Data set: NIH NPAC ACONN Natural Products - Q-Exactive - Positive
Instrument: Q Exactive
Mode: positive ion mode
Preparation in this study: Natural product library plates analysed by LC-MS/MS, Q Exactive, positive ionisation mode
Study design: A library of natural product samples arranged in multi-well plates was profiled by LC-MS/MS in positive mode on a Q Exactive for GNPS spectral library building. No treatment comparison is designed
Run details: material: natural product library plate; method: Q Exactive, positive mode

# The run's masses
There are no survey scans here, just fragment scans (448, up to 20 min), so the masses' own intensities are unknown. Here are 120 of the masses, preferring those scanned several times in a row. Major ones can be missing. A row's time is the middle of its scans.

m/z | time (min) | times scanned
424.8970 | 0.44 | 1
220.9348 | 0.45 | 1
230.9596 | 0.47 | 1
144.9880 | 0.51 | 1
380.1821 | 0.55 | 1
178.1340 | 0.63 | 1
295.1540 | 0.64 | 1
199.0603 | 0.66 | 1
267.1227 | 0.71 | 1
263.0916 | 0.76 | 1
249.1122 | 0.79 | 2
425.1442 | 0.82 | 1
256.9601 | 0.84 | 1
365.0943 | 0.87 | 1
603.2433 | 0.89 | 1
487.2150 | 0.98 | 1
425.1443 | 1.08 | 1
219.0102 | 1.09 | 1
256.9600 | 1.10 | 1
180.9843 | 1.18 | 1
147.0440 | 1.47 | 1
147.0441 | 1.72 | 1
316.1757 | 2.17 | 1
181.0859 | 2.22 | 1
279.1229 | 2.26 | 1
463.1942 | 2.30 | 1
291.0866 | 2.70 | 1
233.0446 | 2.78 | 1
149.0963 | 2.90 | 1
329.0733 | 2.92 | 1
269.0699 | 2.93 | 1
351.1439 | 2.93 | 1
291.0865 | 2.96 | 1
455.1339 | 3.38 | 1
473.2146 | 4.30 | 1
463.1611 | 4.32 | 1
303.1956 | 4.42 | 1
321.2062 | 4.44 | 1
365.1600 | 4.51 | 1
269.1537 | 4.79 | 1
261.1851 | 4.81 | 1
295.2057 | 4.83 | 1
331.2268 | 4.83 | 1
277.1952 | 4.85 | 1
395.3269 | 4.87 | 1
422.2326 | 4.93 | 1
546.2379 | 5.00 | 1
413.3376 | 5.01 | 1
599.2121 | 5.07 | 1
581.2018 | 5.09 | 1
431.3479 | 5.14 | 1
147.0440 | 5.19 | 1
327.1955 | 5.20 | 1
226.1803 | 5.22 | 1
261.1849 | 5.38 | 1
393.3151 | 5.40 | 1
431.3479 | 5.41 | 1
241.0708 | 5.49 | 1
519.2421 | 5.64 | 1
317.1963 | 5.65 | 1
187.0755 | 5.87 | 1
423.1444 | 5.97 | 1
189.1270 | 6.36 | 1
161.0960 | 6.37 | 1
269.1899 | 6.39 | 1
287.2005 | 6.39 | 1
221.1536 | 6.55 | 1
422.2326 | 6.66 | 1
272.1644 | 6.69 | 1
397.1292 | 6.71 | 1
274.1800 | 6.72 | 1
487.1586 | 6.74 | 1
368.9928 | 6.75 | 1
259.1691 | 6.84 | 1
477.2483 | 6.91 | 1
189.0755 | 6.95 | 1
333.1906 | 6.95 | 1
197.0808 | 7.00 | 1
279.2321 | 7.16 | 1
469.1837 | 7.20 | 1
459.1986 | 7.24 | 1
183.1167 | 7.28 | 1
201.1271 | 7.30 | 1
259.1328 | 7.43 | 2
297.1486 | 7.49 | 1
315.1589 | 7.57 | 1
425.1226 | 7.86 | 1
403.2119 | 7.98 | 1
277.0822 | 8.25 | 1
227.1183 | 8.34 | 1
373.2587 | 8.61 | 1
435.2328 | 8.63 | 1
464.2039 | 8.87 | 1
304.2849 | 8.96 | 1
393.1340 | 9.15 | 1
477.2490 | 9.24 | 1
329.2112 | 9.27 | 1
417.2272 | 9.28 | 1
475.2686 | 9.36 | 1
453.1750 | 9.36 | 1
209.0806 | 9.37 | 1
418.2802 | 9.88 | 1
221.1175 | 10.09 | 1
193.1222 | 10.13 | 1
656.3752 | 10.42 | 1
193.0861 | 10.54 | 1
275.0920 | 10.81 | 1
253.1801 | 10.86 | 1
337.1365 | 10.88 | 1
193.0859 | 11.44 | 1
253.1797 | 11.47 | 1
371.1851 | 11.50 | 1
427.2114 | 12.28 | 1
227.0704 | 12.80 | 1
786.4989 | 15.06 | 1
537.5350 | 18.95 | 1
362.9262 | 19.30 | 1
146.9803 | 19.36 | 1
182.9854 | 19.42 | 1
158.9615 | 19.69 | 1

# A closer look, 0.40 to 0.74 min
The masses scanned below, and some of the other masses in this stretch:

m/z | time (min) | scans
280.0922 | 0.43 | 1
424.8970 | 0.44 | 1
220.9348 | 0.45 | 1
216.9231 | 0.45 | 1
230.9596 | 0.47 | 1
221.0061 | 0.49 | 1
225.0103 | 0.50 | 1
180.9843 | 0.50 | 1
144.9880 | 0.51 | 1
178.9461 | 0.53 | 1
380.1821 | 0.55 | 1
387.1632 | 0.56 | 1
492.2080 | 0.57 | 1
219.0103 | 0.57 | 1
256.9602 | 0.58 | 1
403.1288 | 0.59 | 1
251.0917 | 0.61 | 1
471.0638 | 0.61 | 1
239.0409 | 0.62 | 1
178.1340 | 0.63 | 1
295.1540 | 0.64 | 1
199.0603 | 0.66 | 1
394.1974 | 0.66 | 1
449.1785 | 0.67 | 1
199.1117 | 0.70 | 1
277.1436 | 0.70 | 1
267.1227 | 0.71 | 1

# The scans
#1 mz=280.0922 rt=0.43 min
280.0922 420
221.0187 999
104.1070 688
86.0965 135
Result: [M+Na]+ of C8H20NO6P: Glycero-3-phosphocholine, C[N+](C)(C)CCOP(=O)([O-])OCC(O)CO. Likely class: Glycerophospholipids.
Annotated peaks: 280.0922 precursor; 221.0187 C5H11NaO6P+ from *CCOP(=O)([O-])OCC(O)CO; 104.1070 C5H14NO+ choline; 86.0965 C5H12N+ (loss of C3H8NaO6P)
Structure candidates for C8H20NO6P [M+Na]+, most likely first: 98% Glycero-3-phosphocholine, C[N+](C)(C)CCOP(=O)([O-])OCC(O)CO; 2% other

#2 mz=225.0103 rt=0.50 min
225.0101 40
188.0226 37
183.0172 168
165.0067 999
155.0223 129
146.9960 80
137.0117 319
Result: Best ion formula, uncertain: C7H10KN2O2S+.
Annotated peaks: 225.0101 precursor; 165.0067 C5H6KN2O2+ (loss of C2H4S); 155.0223 C4H8KN2O2+ (loss of C3H2S); 146.9960 C5H4KN2O+ (loss of C2H6OS); 137.0117 C4H6KN2O+ (loss of C3H4OS)

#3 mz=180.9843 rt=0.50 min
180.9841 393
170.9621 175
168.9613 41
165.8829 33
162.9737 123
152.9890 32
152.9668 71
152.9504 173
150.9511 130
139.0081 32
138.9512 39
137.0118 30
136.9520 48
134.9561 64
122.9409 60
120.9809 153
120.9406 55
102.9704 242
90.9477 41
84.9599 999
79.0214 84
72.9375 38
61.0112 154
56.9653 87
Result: Reads as inorganic or metal-containing ion.

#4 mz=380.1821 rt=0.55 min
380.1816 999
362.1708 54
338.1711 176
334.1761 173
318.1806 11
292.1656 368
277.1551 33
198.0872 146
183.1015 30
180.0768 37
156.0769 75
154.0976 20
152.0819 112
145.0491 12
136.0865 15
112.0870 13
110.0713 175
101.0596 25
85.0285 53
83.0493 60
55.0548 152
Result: Ion C18H26N3O6+, likely [M+H]+ of C18H25N3O6; structure open. Likely class: Carboxylic acids and derivatives.
Annotated peaks: 380.1816 precursor; 362.1708 C18H24N3O5+ (loss of H2O); 338.1711 C16H24N3O5+ (loss of C2H2O); 334.1761 C17H24N3O4+ (loss of CH2O2); 292.1656 C15H22N3O3+ (loss of C3H4O3); 277.1551 C15H21N2O3+ (loss of C3H5NO3); 198.0872 C8H12N3O3+ (loss of C10H14O3); 183.1015 C10H15O3+ (loss of C8H11N3O3); 180.0768 C8H10N3O2+; 156.0769 C6H10N3O2+; 154.0976 C7H12N3O+; 152.0819 C7H10N3O+; 110.0713 C5H8N3+; 101.0596 C5H9O2+; 85.0285 C4H5O2+; 83.0493 C5H7O+; 55.0548 C4H7+

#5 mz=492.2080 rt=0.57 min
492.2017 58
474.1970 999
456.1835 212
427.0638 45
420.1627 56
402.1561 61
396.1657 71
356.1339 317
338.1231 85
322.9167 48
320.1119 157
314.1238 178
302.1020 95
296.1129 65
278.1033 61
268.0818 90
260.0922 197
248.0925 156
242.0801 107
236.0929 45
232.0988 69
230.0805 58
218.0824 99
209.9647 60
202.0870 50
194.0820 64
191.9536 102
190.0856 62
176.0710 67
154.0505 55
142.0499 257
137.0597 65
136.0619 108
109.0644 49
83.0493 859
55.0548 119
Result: Best ion formula, uncertain: C21H34NO12+.
Annotated peaks: 474.1970 C21H32NO11+ (loss of H2O); 402.1561 C21H24NO7+; 396.1657 C19H26NO8+; 356.1339 C16H22NO8+ (loss of C5H12O4); 314.1238 C14H20NO7+ (loss of C7H14O5); 296.1129 C14H18NO6+ (loss of C7H16O6); 268.0818 C12H14NO6+; 260.0922 C14H14NO4+; 248.0925 C13H14NO4+; 230.0805 C13H12NO3+; 202.0870 C12H12NO2+; 194.0820 C10H12NO3+; 190.0856 C11H12NO2+; 176.0710 C10H10NO2+; 154.0505 C7H8NO3+; 142.0499 C6H8NO3+; 137.0597 C8H9O2+; 109.0644 C7H9O+; 83.0493 C5H7O+; 55.0548 C4H7+

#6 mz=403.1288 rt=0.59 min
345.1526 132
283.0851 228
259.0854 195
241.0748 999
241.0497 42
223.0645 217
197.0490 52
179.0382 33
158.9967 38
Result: Ranked ion formulas (unconfirmed): C14H29O9P2+, score 0.60; C15H23N4O7S+, score 0.15. Top candidate: [M+H]+ of C14H28O9P2. If C14H29O9P2+: peaks explained: 283.0851 C10H21O5P2+, 259.0854 C8H21O5P2+, 241.0748 C8H19O4P2+, 223.0645 C8H17O3P2+, 197.0490 C6H15O3P2+. Neutral losses: C6H10O5 to 241.0748, C6H12O6 to 223.0645.

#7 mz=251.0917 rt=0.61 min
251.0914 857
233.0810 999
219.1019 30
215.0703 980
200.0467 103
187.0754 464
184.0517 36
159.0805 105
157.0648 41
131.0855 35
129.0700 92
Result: Ion C13H15O5+, likely [M+H]+ of C13H14O5; structure open.
Annotated peaks: 251.0914 precursor; 233.0810 C13H13O4+ (loss of H2O); 215.0703 C13H11O3+ (loss of 2 H2O); 200.0467 C12H8O3+•; 187.0754 C12H11O2+ (loss of CH2O2 + H2O); 159.0805 C11H11O+ (loss of C2H4O4); 157.0648 C11H9O+ (loss of C2H6O4); 129.0700 C10H9+ (loss of C3H6O5)

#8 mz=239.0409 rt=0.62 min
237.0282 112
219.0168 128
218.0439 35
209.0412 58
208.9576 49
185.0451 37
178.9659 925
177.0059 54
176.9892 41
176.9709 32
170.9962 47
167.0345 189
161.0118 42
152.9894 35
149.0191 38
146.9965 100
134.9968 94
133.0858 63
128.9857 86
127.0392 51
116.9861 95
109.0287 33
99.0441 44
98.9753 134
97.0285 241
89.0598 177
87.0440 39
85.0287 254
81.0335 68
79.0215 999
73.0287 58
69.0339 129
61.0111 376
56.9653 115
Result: Best ion formula, uncertain: C8H15O4S2+.
Annotated peaks: 133.0858 C6H13O3+ (loss of C2H2OS2); 127.0392 C6H7O3+; 99.0441 C5H7O2+ (loss of C3H8O2S2); 98.9753 H3O4S+ (loss of C8H12S); 97.0285 C5H5O2+; 89.0598 C4H9O2+ (loss of C4H6O2S2); 85.0287 C4H5O2+ (loss of C4H10O2S2); 81.0335 C5H5O+; 79.0215 C2H7OS+ (loss of C6H8O3S); 73.0287 C3H5O2+ (loss of C5H10O2S2); 69.0339 C4H5O+ (loss of C4H10O3S2); 61.0111 C2H5S+ (loss of C6H10O4S)

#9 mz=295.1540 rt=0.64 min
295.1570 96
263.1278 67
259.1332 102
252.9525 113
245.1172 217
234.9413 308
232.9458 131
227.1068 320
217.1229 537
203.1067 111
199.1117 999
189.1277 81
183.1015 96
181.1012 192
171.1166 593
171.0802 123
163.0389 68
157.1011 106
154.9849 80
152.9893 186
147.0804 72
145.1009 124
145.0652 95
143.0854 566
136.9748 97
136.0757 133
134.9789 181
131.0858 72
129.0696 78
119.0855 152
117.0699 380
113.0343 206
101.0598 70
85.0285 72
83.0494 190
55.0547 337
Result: Ion formula C16H23O5+; adduct and structure open. Likely class: Prenol lipids.
Annotated peaks: 295.1570 precursor; 263.1278 C15H19O4+ (loss of CH4O); 259.1332 C16H19O3+ (loss of 2 H2O); 245.1172 C15H17O3+; 227.1068 C15H15O2+; 217.1229 C14H17O2+ (loss of C2H6O3); 203.1067 C13H15O2+ (loss of C3H8O3); 199.1117 C14H15O+; 189.1277 C13H17O+ (loss of C3H6O4); 183.1015 C10H15O3+ (loss of C6H8O2); 181.1012 C14H13+; 171.1166 C13H15+ (loss of C3H8O5); 163.0389 C9H7O3+ (loss of C7H16O2); 157.1011 C12H13+ (loss of C4H10O5); 147.0804 C10H11O+ (loss of C6H12O4); 145.1009 C11H13+ (loss of C5H10O5); 145.0652 C10H9O+ (loss of C6H14O4); 143.0854 C11H11+ (loss of C5H12O5); 131.0858 C10H11+ (loss of C6H12O5); 129.0696 C10H9+ (loss of C6H14O5); 119.0855 C9H11+ (loss of C7H12O5); 117.0699 C9H9+ (loss of C7H14O5); 101.0598 C5H9O2+ (loss of C11H14O3); 85.0285 C4H5O2+; 83.0494 C5H7O+; 55.0547 C4H7+

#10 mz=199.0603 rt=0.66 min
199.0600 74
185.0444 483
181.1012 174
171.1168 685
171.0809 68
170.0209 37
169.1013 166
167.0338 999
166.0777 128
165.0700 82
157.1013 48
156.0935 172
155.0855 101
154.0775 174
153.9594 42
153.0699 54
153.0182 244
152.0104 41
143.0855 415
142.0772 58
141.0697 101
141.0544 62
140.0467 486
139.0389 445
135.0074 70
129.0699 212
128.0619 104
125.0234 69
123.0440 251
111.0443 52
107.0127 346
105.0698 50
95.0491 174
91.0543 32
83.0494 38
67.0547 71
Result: Ion C9H11O5+, likely [M+H]+ of C9H10O5; structure open.
Annotated peaks: 199.0600 precursor; 185.0444 C8H9O5+ (loss of CH2); 167.0338 C8H7O4+ (loss of CH4O); 153.0182 C7H5O4+ (loss of C2H6O); 141.0544 C7H9O3+ (loss of C2H2O2); 140.0467 C7H8O3+•; 139.0389 C7H7O3+ (loss of C2H4O2); 125.0234 C6H5O3+ (loss of C3H6O2); 123.0440 C7H7O2+ (loss of C2H4O3); 111.0443 C6H7O2+ (loss of C3H4O3); 95.0491 C6H7O+ (loss of C3H4O4); 67.0547 C5H7+ (loss of C4H4O5)
Structure candidates for C9H10O5 [M+H]+, most likely first: 28% COC(=O)c1cc(O)c(O)c(OC)c1; 72% other

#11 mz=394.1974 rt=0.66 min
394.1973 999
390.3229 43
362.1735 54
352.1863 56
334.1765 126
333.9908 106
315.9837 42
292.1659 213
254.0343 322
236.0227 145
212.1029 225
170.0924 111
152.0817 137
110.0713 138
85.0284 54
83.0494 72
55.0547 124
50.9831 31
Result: Neutral losses: C2H2O to 352.1863, C2H4O2 to 334.1765. Low-mass fragments fit 170.0924 C7H12N3O2+, 152.0817 C7H10N3O+, 110.0713 C5H8N3+, 85.0284 C4H5O2+, 83.0494 C5H7O+, 55.0547 C4H7+.

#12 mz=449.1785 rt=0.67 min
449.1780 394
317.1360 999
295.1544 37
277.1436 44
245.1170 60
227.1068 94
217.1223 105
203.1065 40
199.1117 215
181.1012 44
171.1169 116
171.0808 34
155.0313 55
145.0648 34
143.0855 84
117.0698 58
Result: Ion C21H30NaO9+, likely [M+Na]+ of C21H30O9; structure open. Likely class: Prenol lipids.
Annotated peaks: 449.1780 precursor; 317.1360 C16H22NaO5+ (loss of C5H8O4); 277.1436 C16H21O4+ (loss of C5H9NaO5); 245.1170 C15H17O3+; 227.1068 C15H15O2+; 217.1223 C14H17O2+; 203.1065 C13H15O2+; 199.1117 C14H15O+; 181.1012 C14H13+; 171.1169 C13H15+; 155.0313 C5H8NaO4+; 143.0855 C11H11+; 117.0698 C9H9+

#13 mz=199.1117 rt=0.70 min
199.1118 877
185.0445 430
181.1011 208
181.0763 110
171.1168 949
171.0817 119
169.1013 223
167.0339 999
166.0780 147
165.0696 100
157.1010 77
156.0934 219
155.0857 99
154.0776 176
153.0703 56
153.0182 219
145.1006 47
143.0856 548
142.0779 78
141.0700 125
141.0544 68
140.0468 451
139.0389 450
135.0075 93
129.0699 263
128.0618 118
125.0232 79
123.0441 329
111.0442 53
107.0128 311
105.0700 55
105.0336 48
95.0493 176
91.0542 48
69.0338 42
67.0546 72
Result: Ion formula C14H15O+; adduct and structure open.

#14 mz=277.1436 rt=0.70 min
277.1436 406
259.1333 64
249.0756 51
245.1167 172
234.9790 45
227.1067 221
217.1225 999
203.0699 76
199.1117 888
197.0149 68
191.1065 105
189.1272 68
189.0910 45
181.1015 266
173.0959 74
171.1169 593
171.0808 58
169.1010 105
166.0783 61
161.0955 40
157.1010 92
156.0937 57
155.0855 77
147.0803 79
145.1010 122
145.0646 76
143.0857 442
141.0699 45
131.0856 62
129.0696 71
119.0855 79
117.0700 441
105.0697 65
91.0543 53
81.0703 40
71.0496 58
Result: Ion formula C16H21O4+; adduct and structure open.
Annotated peaks: 277.1436 precursor; 259.1333 C16H19O3+ (loss of H2O); 245.1167 C15H17O3+ (loss of CH4O); 227.1067 C15H15O2+; 217.1225 C14H17O2+ (loss of C2H4O2); 203.0699 C12H11O3+ (loss of C4H10O); 199.1117 C14H15O+ (loss of C2H6O3); 191.1065 C12H15O2+ (loss of C4H6O2); 189.1272 C13H17O+ (loss of C3H4O3); 189.0910 C12H13O2+ (loss of C4H8O2); 181.1015 C14H13+; 173.0959 C12H13O+ (loss of C4H8O3); 171.1169 C13H15+ (loss of C3H6O4); 171.0808 C12H11O+ (loss of C4H10O3); 169.1010 C13H13+ (loss of C3H8O4); 157.1010 C12H13+ (loss of C4H8O4); 155.0855 C12H11+ (loss of C4H10O4); 147.0803 C10H11O+ (loss of C6H10O3); 145.1010 C11H13+ (loss of C5H8O4); 145.0646 C10H9O+ (loss of C6H12O3); 143.0857 C11H11+ (loss of C5H10O4); 141.0699 C11H9+ (loss of C5H12O4); 131.0856 C10H11+ (loss of C6H10O4); 129.0696 C10H9+ (loss of C6H12O4); 119.0855 C9H11+ (loss of C7H10O4); 117.0700 C9H9+ (loss of C7H12O4); 105.0697 C8H9+ (loss of C8H12O4); 91.0543 C7H7+ (loss of C9H14O4); 71.0496 C4H7O+

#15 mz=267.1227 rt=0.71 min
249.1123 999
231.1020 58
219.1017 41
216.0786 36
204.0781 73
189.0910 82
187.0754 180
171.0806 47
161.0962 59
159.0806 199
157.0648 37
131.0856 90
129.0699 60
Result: Ion C14H19O5+, likely [M+H]+ of C14H18O5; structure open.
Annotated peaks: 249.1123 C14H17O4+ (loss of H2O); 231.1020 C14H15O3+ (loss of 2 H2O); 219.1017 C13H15O3+ (loss of CH4O2); 189.0910 C12H13O2+ (loss of C2H6O3); 187.0754 C12H11O2+; 171.0806 C12H11O+; 161.0962 C11H13O+ (loss of C3H6O4); 159.0806 C11H11O+ (loss of C3H8O4); 131.0856 C10H11+ (loss of C4H8O5); 129.0699 C10H9+ (loss of C4H10O5)

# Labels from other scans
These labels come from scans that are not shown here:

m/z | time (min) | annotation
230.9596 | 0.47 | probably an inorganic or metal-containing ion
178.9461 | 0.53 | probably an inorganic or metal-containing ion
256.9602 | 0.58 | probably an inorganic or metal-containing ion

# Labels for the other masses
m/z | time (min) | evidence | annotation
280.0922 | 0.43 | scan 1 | Glycero-3-phosphocholine, C8H20NO6P [M+Na]+
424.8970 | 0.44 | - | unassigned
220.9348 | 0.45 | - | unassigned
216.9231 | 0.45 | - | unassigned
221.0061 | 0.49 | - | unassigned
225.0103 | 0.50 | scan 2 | tentatively C7H10KN2O2S+
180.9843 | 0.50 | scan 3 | probably an inorganic or metal-containing ion
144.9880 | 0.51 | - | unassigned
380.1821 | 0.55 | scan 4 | probably C18H25N3O6 [M+H]+
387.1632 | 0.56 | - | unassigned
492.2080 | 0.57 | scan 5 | tentatively C21H34NO12+
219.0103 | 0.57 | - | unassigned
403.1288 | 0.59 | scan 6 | unassigned
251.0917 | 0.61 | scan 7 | probably C13H14O5 [M+H]+
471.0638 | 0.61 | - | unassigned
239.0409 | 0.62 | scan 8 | tentatively C8H15O4S2+
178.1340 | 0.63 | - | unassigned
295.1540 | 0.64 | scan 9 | C16H23O5+
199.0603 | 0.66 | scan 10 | probably C9H10O5 [M+H]+
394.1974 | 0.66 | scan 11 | unassigned
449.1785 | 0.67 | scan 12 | probably C21H30O9 [M+Na]+
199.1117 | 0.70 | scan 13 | probably C14H15O+
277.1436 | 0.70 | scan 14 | C16H21O4+
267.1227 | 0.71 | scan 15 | probably C14H18O5 [M+H]+